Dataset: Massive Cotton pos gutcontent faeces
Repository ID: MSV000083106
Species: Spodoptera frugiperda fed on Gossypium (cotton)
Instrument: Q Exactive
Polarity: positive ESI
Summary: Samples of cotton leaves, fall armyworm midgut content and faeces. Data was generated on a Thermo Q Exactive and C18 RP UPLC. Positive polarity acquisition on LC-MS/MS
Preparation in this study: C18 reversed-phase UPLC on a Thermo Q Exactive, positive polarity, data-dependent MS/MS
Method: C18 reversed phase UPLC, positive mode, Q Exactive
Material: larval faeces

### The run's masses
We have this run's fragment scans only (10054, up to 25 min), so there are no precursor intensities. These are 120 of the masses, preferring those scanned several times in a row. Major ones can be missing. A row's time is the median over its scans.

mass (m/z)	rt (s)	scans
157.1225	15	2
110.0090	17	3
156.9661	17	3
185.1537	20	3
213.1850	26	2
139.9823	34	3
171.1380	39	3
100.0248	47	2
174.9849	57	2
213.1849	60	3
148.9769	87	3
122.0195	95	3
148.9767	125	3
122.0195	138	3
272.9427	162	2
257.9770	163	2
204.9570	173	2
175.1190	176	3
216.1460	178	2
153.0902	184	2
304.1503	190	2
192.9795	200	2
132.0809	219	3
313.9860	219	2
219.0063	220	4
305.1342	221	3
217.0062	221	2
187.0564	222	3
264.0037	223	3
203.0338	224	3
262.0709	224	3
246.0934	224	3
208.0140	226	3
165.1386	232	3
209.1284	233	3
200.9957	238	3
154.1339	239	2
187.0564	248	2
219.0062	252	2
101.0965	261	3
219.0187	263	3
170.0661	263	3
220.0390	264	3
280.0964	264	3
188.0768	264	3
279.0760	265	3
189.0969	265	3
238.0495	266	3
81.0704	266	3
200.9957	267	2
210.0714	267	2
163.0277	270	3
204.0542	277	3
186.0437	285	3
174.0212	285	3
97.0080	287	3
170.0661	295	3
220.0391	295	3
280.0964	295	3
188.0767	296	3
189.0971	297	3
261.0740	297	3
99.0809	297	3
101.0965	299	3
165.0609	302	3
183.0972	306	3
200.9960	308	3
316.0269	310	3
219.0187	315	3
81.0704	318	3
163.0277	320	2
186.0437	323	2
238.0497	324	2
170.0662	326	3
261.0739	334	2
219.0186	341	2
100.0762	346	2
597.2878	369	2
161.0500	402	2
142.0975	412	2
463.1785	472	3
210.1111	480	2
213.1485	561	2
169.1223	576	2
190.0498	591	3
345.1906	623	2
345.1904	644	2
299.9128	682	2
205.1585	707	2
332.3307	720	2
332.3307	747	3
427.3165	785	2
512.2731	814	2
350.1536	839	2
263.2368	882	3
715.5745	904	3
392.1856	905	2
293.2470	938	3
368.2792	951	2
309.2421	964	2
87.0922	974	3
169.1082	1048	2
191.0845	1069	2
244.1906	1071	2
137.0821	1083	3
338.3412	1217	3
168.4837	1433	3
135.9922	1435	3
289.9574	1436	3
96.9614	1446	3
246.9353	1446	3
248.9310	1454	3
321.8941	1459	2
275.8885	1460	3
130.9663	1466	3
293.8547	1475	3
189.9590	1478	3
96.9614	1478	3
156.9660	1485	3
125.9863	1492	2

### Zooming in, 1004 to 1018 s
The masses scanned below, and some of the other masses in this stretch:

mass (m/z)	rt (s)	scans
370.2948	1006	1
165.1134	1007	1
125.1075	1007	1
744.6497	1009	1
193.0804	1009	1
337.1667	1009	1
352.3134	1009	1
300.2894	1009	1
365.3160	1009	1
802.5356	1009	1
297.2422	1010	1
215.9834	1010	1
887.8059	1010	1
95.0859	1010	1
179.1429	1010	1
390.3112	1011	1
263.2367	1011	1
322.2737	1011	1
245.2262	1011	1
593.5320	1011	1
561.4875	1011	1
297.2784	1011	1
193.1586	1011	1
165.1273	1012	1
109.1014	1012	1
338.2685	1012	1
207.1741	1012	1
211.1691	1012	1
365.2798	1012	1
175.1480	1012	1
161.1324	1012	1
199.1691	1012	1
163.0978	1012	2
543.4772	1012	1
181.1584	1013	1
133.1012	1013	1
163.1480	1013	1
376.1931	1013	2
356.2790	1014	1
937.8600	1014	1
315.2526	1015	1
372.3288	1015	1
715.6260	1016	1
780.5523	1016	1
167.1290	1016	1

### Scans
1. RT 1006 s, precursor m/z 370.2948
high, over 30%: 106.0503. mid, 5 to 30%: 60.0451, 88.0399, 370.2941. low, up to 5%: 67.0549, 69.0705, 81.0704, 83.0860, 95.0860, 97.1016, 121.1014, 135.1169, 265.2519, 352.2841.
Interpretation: Ion formula C21H40NO4+; adduct and structure open.
Annotated peaks: m/z 60.0451 C2H6NO+ | m/z 88.0399 C3H6NO2+ | m/z 106.0503 C3H8NO3+ | m/z 370.2941 C21H40NO4+ precursor

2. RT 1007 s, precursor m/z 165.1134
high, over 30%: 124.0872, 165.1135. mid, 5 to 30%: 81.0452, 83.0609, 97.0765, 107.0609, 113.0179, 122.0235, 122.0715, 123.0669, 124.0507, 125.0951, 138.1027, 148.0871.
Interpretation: Ion formula C8H13N4+; adduct and structure open.
Annotated peaks: m/z 81.0452 C4H5N2+ (C4H8N2 lost) | m/z 83.0609 C4H7N2+ (C4H6N2 lost) | m/z 97.0765 C5H9N2+ (C3H4N2 lost) | m/z 107.0609 C6H7N2+ (C2H6N2 lost) | m/z 122.0715 C6H8N3+ (C2H5N lost) | m/z 123.0669 C5H7N4+ (C3H6 lost) | m/z 124.0872 C6H10N3+ (C2H3N lost) | m/z 138.1027 C7H12N3+ (HCN lost) | m/z 148.0871 C8H10N3+ (NH3 lost) | m/z 165.1135 C8H13N4+ precursor

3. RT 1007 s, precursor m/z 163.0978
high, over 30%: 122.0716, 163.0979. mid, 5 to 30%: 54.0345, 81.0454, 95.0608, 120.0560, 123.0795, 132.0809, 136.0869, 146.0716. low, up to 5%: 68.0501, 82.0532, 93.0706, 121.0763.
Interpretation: Ion formula C8H11N4+; adduct and structure open.
Annotated peaks: m/z 54.0345 C3H4N+ | m/z 68.0501 C4H6N+ (C4H5N3 lost) | m/z 81.0454 C4H5N2+ (C4H6N2 lost) | m/z 95.0608 C5H7N2+ (C3H4N2 lost) | m/z 120.0560 C6H6N3+ (C2H5N lost) | m/z 121.0763 C7H9N2+ (CH2N2 lost) | m/z 122.0716 C6H8N3+ (C2H3N lost) | m/z 123.0795 C6H9N3+• | m/z 136.0869 C7H10N3+ (HCN lost) | m/z 146.0716 C8H8N3+ (NH3 lost) | m/z 163.0979 C8H11N4+ precursor

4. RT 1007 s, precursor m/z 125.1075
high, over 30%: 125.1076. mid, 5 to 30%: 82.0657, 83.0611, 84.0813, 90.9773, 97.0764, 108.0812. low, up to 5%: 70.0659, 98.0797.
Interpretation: Ion formula C7H13N2+; adduct and structure open.
Annotated peaks: m/z 70.0659 C4H8N+ (C3H5N lost) | m/z 82.0657 C5H8N+ (C2H5N lost) | m/z 83.0611 C4H7N2+ (C3H6 lost) | m/z 84.0813 C5H10N+ (C2H3N lost) | m/z 97.0764 C5H9N2+ (C2H4 lost) | m/z 108.0812 C7H10N+ (NH3 lost) | m/z 125.1076 C7H13N2+ precursor

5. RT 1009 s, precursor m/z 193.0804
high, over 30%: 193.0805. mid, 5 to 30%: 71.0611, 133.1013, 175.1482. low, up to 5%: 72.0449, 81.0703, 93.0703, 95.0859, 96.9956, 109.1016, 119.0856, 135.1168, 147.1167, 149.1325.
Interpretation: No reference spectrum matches. No confident formula. Small ions: 133.1013 C10H13+, 119.0856 C9H11+, 93.0703 C7H9+, 81.0703 C6H9+, 72.0449 C3H6NO+.

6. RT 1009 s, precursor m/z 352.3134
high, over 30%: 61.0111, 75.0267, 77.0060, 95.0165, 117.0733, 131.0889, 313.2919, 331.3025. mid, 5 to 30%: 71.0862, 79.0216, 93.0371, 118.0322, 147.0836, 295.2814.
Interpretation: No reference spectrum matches. No confident formula. Small ions: 71.0862 C5H11+.

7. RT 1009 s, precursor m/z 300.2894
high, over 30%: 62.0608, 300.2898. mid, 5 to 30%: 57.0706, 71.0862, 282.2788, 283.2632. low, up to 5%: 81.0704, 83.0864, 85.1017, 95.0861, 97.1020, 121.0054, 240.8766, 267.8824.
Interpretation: Putatively Palmitoylethanolamide (C18H37NO2, [M+H]+): CCCCCCCCCCCCCCCC(=O)NCCO Lipid shorthand: NAE 16:0. Branching and double-bond position are not determined by this spectrum.
Annotated peaks: m/z 57.0706 C4H9+ | m/z 62.0608 C2H8NO+ | m/z 71.0862 C5H11+ | m/z 81.0704 C6H9+ | m/z 83.0864 C6H11+ | m/z 85.1017 C6H13+ | m/z 95.0861 C7H11+ | m/z 97.1020 C7H13+ | m/z 283.2632 C18H35O2+ (NH3 lost) | m/z 300.2898 C18H38NO2+ precursor

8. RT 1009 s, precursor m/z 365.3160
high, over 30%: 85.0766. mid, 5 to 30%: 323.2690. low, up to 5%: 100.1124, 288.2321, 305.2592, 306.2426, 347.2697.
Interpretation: Ion formula C22H41N2O2+; adduct and structure open.
Annotated peaks: m/z 85.0766 C4H9N2+

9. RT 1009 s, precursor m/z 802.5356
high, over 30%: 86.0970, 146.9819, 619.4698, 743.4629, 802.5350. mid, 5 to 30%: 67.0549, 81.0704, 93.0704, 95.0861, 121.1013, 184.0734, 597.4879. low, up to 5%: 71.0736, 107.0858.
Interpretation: Lipid PC 36:5 (C44H78NO8P, [M+Na]+); chains and positions are not fixed.
Annotated peaks: m/z 67.0549 C5H7+ | m/z 81.0704 C6H9+ | m/z 86.0970 C5H12N+ | m/z 93.0704 C7H9+ | m/z 95.0861 C7H11+ | m/z 121.1013 C9H13+ | m/z 146.9819 C2H5NaO4P+ | m/z 743.4629 C41H69NaO8P+ (C3H9N lost) | m/z 802.5350 C44H78NNaO8P+ precursor

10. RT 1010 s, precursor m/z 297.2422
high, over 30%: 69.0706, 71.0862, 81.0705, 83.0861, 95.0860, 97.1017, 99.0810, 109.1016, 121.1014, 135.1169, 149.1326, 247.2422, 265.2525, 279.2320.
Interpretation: Ion formula C18H33O3+; adduct and structure open.
Annotated peaks: m/z 69.0706 C5H9+ | m/z 71.0862 C5H11+ | m/z 81.0705 C6H9+ | m/z 83.0861 C6H11+ | m/z 95.0860 C7H11+ | m/z 97.1017 C7H13+ | m/z 99.0810 C6H11O+ | m/z 109.1016 C8H13+ | m/z 121.1014 C9H13+ | m/z 135.1169 C10H15+ | m/z 149.1326 C11H17+ | m/z 279.2320 C18H31O2+ (H2O lost)

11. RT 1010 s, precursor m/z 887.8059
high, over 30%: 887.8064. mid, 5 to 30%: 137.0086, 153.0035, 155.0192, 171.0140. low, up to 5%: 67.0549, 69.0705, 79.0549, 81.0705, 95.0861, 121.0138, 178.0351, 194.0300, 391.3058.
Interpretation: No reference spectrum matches. No confident formula. Small ions: 95.0861 C7H11+, 81.0705 C6H9+, 67.0549 C5H7+.

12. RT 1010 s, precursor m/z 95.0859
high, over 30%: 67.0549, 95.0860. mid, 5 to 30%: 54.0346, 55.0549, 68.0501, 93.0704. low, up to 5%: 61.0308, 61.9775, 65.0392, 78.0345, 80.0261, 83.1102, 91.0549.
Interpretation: Ion formula C7H11+; adduct and structure open.
Annotated peaks: m/z 55.0549 C4H7+ (C3H4 lost) | m/z 65.0392 C5H5+ (C2H6 lost) | m/z 67.0549 C5H7+ (C2H4 lost) | m/z 95.0860 C7H11+ precursor

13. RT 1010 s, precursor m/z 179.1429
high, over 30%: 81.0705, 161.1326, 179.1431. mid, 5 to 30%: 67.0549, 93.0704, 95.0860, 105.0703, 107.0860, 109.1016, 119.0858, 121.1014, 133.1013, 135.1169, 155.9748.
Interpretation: Ion formula C12H19O+; adduct and structure open.
Annotated peaks: m/z 67.0549 C5H7+ | m/z 81.0705 C6H9+ (C6H10O lost) | m/z 93.0704 C7H9+ (C5H10O lost) | m/z 95.0860 C7H11+ (C5H8O lost) | m/z 105.0703 C8H9+ (C4H10O lost) | m/z 107.0860 C8H11+ (C4H8O lost) | m/z 109.1016 C8H13+ (C4H6O lost) | m/z 119.0858 C9H11+ (C3H8O lost) | m/z 121.1014 C9H13+ (C3H6O lost) | m/z 133.1013 C10H13+ (C2H6O lost) | m/z 135.1169 C10H15+ (C2H4O lost) | m/z 161.1326 C12H17+ (H2O lost) | m/z 179.1431 C12H19O+ precursor

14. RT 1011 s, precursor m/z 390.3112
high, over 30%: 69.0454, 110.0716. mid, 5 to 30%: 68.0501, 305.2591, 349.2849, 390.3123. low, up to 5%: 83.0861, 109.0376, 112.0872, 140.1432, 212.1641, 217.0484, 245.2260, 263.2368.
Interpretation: Tentative composition C23H40N3O2+.
Annotated peaks: m/z 68.0501 C4H6N+ | m/z 69.0454 C3H5N2+ | m/z 83.0861 C6H11+ | m/z 110.0716 C5H8N3+ | m/z 112.0872 C5H10N3+ | m/z 305.2591 C19H33N2O+ (C4H7NO lost) | m/z 349.2849 C21H37N2O2+ (C2H3N lost) | m/z 390.3123 C23H40N3O2+ precursor

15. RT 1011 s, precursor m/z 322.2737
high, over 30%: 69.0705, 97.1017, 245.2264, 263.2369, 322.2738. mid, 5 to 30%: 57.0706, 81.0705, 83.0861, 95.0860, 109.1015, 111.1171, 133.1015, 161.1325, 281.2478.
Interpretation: Ion formula C20H36NO2+; adduct and structure open.
Annotated peaks: m/z 57.0706 C4H9+ | m/z 69.0705 C5H9+ | m/z 81.0705 C6H9+ | m/z 83.0861 C6H11+ | m/z 95.0860 C7H11+ | m/z 97.1017 C7H13+ | m/z 109.1015 C8H13+ | m/z 111.1171 C8H15+ | m/z 133.1015 C10H13+ | m/z 161.1325 C12H17+ | m/z 245.2264 C18H29+ (C2H7NO2 lost) | m/z 263.2369 C18H31O+ (C2H5NO lost) | m/z 281.2478 C18H33O2+ (C2H3N lost) | m/z 322.2738 C20H36NO2+ precursor

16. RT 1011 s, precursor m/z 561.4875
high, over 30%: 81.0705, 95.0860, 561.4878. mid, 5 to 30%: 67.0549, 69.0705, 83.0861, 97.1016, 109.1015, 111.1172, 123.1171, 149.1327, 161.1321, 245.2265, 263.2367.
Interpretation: Ion formula C36H65O4+; adduct and structure open.
Annotated peaks: m/z 67.0549 C5H7+ | m/z 69.0705 C5H9+ | m/z 81.0705 C6H9+ | m/z 83.0861 C6H11+ | m/z 95.0860 C7H11+ | m/z 97.1016 C7H13+ | m/z 109.1015 C8H13+ | m/z 111.1172 C8H15+ | m/z 123.1171 C9H15+ | m/z 149.1327 C11H17+ | m/z 161.1321 C12H17+ | m/z 245.2265 C18H29+ | m/z 561.4878 C36H65O4+ precursor

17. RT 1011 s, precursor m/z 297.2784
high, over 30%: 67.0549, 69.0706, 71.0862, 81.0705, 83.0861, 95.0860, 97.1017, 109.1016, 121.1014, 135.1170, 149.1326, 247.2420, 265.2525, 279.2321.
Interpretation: Ion formula C19H37O2+; adduct and structure open.
Annotated peaks: m/z 67.0549 C5H7+ | m/z 69.0706 C5H9+ | m/z 71.0862 C5H11+ | m/z 81.0705 C6H9+ | m/z 83.0861 C6H11+ | m/z 95.0860 C7H11+ | m/z 97.1017 C7H13+ | m/z 109.1016 C8H13+ | m/z 121.1014 C9H13+ | m/z 135.1170 C10H15+ | m/z 149.1326 C11H17+ | m/z 247.2420 C18H31+ | m/z 265.2525 C18H33O+ (CH4O lost)

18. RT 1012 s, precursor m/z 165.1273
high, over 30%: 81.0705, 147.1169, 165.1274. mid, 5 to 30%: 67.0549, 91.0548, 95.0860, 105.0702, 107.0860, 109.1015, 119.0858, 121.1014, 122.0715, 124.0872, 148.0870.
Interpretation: Ion formula C11H17O+; adduct and structure open.
Annotated peaks: m/z 67.0549 C5H7+ (C6H10O lost) | m/z 81.0705 C6H9+ (C5H8O lost) | m/z 91.0548 C7H7+ (C4H10O lost) | m/z 95.0860 C7H11+ (C4H6O lost) | m/z 105.0702 C8H9+ (C3H8O lost) | m/z 107.0860 C8H11+ (C3H6O lost) | m/z 109.1015 C8H13+ (C3H4O lost) | m/z 119.0858 C9H11+ (C2H6O lost) | m/z 121.1014 C9H13+ (C2H4O lost) | m/z 147.1169 C11H15+ (H2O lost) | m/z 165.1274 C11H17O+ precursor

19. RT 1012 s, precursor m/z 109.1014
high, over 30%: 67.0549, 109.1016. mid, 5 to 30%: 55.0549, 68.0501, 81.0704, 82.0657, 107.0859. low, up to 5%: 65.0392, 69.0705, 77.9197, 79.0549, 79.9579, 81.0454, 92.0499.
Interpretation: Ion formula C8H13+; adduct and structure open.
Annotated peaks: m/z 55.0549 C4H7+ (C4H6 lost) | m/z 67.0549 C5H7+ (C3H6 lost) | m/z 81.0704 C6H9+ (C2H4 lost) | m/z 109.1016 C8H13+ precursor

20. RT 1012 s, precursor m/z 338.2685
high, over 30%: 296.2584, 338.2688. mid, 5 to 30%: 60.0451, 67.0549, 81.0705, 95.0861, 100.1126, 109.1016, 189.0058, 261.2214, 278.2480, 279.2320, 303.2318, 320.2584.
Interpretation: Ion formula C20H36NO3+; adduct and structure open.
Annotated peaks: m/z 60.0451 C2H6NO+ | m/z 67.0549 C5H7+ | m/z 81.0705 C6H9+ | m/z 95.0861 C7H11+ | m/z 100.1126 C6H14N+ | m/z 109.1016 C8H13+ | m/z 261.2214 C18H29O+ (C2H7NO2 lost) | m/z 278.2480 C18H32NO+ (C2H4O2 lost) | m/z 279.2320 C18H31O2+ (C2H5NO lost) | m/z 296.2584 C18H34NO2+ (C2H2O lost) | m/z 303.2318 C20H31O2+ (H2O + NH3 lost) | m/z 320.2584 C20H34NO2+ (H2O lost) | m/z 338.2688 C20H36NO3+ precursor

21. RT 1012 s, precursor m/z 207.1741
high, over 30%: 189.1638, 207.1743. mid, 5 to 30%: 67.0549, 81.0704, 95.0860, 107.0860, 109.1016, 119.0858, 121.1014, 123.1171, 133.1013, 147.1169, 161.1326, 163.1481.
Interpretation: Ion formula C14H23O+; adduct and structure open.
Annotated peaks: m/z 67.0549 C5H7+ | m/z 81.0704 C6H9+ | m/z 95.0860 C7H11+ | m/z 107.0860 C8H11+ | m/z 109.1016 C8H13+ (C6H10O lost) | m/z 119.0858 C9H11+ (C5H12O lost) | m/z 121.1014 C9H13+ (C5H10O lost) | m/z 123.1171 C9H15+ (C5H8O lost) | m/z 133.1013 C10H13+ (C4H10O lost) | m/z 147.1169 C11H15+ (C3H8O lost) | m/z 161.1326 C12H17+ (C2H6O lost) | m/z 163.1481 C12H19+ (C2H4O lost) | m/z 189.1638 C14H21+ (H2O lost) | m/z 207.1743 C14H23O+ precursor

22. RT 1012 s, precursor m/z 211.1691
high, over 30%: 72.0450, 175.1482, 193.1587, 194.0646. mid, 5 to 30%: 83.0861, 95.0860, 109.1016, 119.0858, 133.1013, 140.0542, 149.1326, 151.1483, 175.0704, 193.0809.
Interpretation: Ion C13H23O2+, likely [M+H]+ of C13H22O2; structure open.
Annotated peaks: m/z 83.0861 C6H11+ | m/z 95.0860 C7H11+ | m/z 109.1016 C8H13+ | m/z 133.1013 C10H13+ | m/z 149.1326 C11H17+ (C2H6O2 lost) | m/z 151.1483 C11H19+ (C2H4O2 lost) | m/z 175.1482 C13H19+ (2 H2O lost) | m/z 193.1587 C13H21O+ (H2O lost)

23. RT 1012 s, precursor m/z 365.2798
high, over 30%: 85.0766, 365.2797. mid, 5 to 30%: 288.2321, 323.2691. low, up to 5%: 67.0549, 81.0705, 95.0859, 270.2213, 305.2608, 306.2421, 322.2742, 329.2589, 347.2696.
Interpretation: Ion formula C21H37N2O3+; adduct and structure open.
Annotated peaks: m/z 85.0766 C4H9N2+ | m/z 288.2321 C19H30NO+ (C2H7NO2 lost) | m/z 347.2696 C21H35N2O2+ (H2O lost) | m/z 365.2797 C21H37N2O3+ precursor

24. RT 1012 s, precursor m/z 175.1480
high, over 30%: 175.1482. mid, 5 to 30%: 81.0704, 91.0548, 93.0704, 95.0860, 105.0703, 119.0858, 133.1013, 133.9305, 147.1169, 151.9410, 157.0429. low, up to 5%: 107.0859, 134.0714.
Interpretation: Elutes with scan 22, and together they fit one molecule, C13H22O2, as [M+H]+ there and [M+H-2H2O]+ here. The ion is then C13H19+.
Annotated peaks: m/z 81.0704 C6H9+ (C7H10 lost) | m/z 91.0548 C7H7+ (C6H12 lost) | m/z 93.0704 C7H9+ (C6H10 lost) | m/z 95.0860 C7H11+ (C6H8 lost) | m/z 105.0703 C8H9+ (C5H10 lost) | m/z 107.0859 C8H11+ (C5H8 lost) | m/z 119.0858 C9H11+ (C4H8 lost) | m/z 133.1013 C10H13+ (C3H6 lost) | m/z 147.1169 C11H15+ (C2H4 lost) | m/z 175.1482 C13H19+ precursor

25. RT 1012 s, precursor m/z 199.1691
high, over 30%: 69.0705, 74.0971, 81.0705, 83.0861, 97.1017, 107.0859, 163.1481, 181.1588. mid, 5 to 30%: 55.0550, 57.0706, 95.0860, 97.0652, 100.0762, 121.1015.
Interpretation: Ion formula C12H23O2+; adduct and structure open.
Annotated peaks: m/z 55.0550 C4H7+ | m/z 57.0706 C4H9+ | m/z 69.0705 C5H9+ | m/z 81.0705 C6H9+ | m/z 83.0861 C6H11+ | m/z 95.0860 C7H11+ | m/z 97.0652 C6H9O+ | m/z 97.1017 C7H13+ | m/z 107.0859 C8H11+ | m/z 121.1015 C9H13+ | m/z 163.1481 C12H19+ (2 H2O lost) | m/z 181.1588 C12H21O+ (H2O lost)

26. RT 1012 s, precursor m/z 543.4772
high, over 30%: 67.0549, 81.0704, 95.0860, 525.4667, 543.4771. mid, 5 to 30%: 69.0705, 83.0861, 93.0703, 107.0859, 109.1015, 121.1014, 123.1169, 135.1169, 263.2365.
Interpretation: Ion formula C36H63O3+; adduct and structure open.
Annotated peaks: m/z 67.0549 C5H7+ | m/z 69.0705 C5H9+ | m/z 81.0704 C6H9+ | m/z 83.0861 C6H11+ | m/z 93.0703 C7H9+ | m/z 95.0860 C7H11+ | m/z 107.0859 C8H11+ | m/z 109.1015 C8H13+ | m/z 121.1014 C9H13+ | m/z 123.1169 C9H15+ | m/z 135.1169 C10H15+ | m/z 525.4667 C36H61O2+ (H2O lost) | m/z 543.4771 C36H63O3+ precursor

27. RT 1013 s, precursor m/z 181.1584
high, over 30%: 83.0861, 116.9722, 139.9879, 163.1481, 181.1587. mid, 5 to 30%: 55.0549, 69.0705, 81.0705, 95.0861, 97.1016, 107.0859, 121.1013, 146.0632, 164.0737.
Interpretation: Ion formula C12H21O+; adduct and structure open.
Annotated peaks: m/z 55.0549 C4H7+ | m/z 69.0705 C5H9+ | m/z 81.0705 C6H9+ | m/z 83.0861 C6H11+ (C6H10O lost) | m/z 95.0861 C7H11+ (C5H10O lost) | m/z 97.1016 C7H13+ (C5H8O lost) | m/z 107.0859 C8H11+ (C4H10O lost) | m/z 121.1013 C9H13+ (C3H8O lost) | m/z 163.1481 C12H19+ (H2O lost) | m/z 181.1587 C12H21O+ precursor

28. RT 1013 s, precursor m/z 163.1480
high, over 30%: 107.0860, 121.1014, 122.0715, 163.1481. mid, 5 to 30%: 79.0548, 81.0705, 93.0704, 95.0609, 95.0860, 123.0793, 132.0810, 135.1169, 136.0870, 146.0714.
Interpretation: Ion formula C12H19+; adduct and structure open. Possibly formed in the source.
Annotated peaks: m/z 79.0548 C6H7+ (C6H12 lost) | m/z 81.0705 C6H9+ (C6H10 lost) | m/z 93.0704 C7H9+ (C5H10 lost) | m/z 95.0860 C7H11+ (C5H8 lost) | m/z 107.0860 C8H11+ (C4H8 lost) | m/z 121.1014 C9H13+ (C3H6 lost) | m/z 135.1169 C10H15+ (C2H4 lost) | m/z 163.1481 C12H19+ precursor

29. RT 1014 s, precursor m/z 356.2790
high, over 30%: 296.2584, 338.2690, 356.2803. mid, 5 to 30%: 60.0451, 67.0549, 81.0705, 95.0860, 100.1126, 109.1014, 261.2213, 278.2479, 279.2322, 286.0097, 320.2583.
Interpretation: Ion formula C20H38NO4+; adduct and structure open.
Annotated peaks: m/z 60.0451 C2H6NO+ | m/z 67.0549 C5H7+ | m/z 81.0705 C6H9+ | m/z 95.0860 C7H11+ | m/z 100.1126 C6H14N+ | m/z 109.1014 C8H13+ | m/z 261.2213 C18H29O+ | m/z 278.2479 C18H32NO+ (C2H6O3 lost) | m/z 279.2322 C18H31O2+ (C2H7NO2 lost) | m/z 296.2584 C18H34NO2+ (C2H4O2 lost) | m/z 320.2583 C20H34NO2+ (2 H2O lost) | m/z 338.2690 C20H36NO3+ (H2O lost) | m/z 356.2803 C20H38NO4+ precursor

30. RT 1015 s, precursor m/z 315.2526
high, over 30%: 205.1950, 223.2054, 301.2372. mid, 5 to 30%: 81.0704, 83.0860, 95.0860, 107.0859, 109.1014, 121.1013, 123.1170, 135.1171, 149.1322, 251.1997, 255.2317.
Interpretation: Ion C18H35O4+, likely [M+H]+ of C18H34O4; structure open.
Annotated peaks: m/z 81.0704 C6H9+ | m/z 83.0860 C6H11+ | m/z 95.0860 C7H11+ | m/z 107.0859 C8H11+ | m/z 109.1014 C8H13+ | m/z 121.1013 C9H13+ | m/z 123.1170 C9H15+ | m/z 135.1171 C10H15+ | m/z 149.1322 C11H17+ | m/z 205.1950 C15H25+ | m/z 223.2054 C15H27O+ (C3H8O3 lost) | m/z 255.2317 C16H31O2+ (C2H4O2 lost) | m/z 301.2372 C17H33O4+ (CH2 lost)

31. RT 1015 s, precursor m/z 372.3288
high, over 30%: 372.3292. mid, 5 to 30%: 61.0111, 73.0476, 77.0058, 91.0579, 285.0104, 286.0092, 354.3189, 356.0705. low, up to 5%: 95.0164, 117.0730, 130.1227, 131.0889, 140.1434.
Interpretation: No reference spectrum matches. No confident formula. Mass differences fit H2O to 354.3189. Small ions: 140.1434 C9H18N+, 130.1227 C7H16NO+.

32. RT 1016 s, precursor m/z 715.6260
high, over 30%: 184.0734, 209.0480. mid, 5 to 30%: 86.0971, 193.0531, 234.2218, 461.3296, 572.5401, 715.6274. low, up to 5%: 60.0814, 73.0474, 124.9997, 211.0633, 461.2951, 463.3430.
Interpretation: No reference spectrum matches. Tentative formulas, best first: C43H87O5S+, score 0.12. Small ions: 86.0971 C5H12N+.

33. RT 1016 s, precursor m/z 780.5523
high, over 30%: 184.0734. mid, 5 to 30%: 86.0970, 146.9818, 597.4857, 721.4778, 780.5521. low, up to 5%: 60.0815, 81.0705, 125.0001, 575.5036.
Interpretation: Probably PC 36:5, C44H78NO8P, as [M+H]+.
Annotated peaks: m/z 86.0970 C5H12N+ | m/z 184.0734 C5H15NO4P+ | m/z 597.4857 C32H70O7P+ | m/z 780.5521 C44H79NO8P+ precursor

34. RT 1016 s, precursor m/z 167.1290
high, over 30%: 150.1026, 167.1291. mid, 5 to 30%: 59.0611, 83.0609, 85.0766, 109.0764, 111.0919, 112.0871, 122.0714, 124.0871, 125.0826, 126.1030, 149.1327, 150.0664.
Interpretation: Ion formula C8H15N4+; adduct and structure open.
Annotated peaks: m/z 59.0611 C2H7N2+ | m/z 83.0609 C4H7N2+ (C4H8N2 lost) | m/z 85.0766 C4H9N2+ (C4H6N2 lost) | m/z 109.0764 C6H9N2+ (C2H6N2 lost) | m/z 111.0919 C6H11N2+ (C2H4N2 lost) | m/z 112.0871 C5H10N3+ (C3H5N lost) | m/z 122.0714 C6H8N3+ (C2H7N lost) | m/z 124.0871 C6H10N3+ (C2H5N lost) | m/z 125.0826 C5H9N4+ (C3H6 lost) | m/z 126.1030 C6H12N3+ (C2H3N lost) | m/z 150.1026 C8H12N3+ (NH3 lost) | m/z 167.1291 C8H15N4+ precursor

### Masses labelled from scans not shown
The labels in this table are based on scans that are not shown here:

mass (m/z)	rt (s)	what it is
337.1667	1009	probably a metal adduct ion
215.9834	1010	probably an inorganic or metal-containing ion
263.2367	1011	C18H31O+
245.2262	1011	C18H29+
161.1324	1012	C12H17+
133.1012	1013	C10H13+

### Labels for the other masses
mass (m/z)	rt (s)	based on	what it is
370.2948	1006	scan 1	C21H40NO4+
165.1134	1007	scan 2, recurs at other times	C8H13N4+ (perhaps background, or a peak's tail)
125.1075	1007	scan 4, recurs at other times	C7H13N2+ (perhaps background, or a peak's tail)
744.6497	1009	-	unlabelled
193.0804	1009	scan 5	unlabelled
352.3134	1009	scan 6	unlabelled
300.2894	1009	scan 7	putatively Palmitoylethanolamide or an isomer, C18H37NO2 [M+H]+
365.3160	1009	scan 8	C22H41N2O2+
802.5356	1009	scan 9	PC 36:5, C44H78NO8P [M+Na]+
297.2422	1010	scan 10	C18H33O3+
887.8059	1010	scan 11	unlabelled
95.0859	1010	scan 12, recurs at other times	C7H11+ (perhaps background, or a peak's tail)
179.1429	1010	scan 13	C12H19O+
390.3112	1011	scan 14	tentatively C23H40N3O2+
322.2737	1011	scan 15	C20H36NO2+
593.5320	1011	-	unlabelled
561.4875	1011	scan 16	C36H65O4+
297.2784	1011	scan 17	C19H37O2+
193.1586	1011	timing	probably [M+H-H2O]+ of the molecule that gives 211.1691 (C13H22O2)
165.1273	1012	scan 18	C11H17O+
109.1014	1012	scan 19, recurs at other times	C8H13+ (perhaps background, or a peak's tail)
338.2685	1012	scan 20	C20H36NO3+
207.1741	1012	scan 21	C14H23O+
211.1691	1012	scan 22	probably C13H22O2 [M+H]+
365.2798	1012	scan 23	C21H37N2O3+
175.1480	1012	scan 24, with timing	probably [M+H-2H2O]+ of the molecule that gives 211.1691 (C13H22O2)
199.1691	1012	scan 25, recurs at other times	C12H23O2+ (perhaps background, or a peak's tail)
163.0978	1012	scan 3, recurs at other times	C8H11N4+ (perhaps background, or a peak's tail)
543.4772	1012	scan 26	C36H63O3+
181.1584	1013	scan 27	C12H21O+
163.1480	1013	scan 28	C12H19+
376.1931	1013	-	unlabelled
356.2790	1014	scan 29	C20H38NO4+
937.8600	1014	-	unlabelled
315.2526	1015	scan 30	probably C18H34O4 [M+H]+
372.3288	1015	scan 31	unlabelled
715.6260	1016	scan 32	unlabelled
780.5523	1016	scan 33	likely PC 36:5, C44H78NO8P [M+H]+
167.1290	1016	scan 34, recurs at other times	C8H15N4+ (perhaps background, or a peak's tail)

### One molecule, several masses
- At 1012 s, 3 masses probably come from one molecule, C13H22O2: 211.1691 [M+H]+, 193.1586 [M+H-H2O]+ and 175.1480 [M+H-2H2O]+.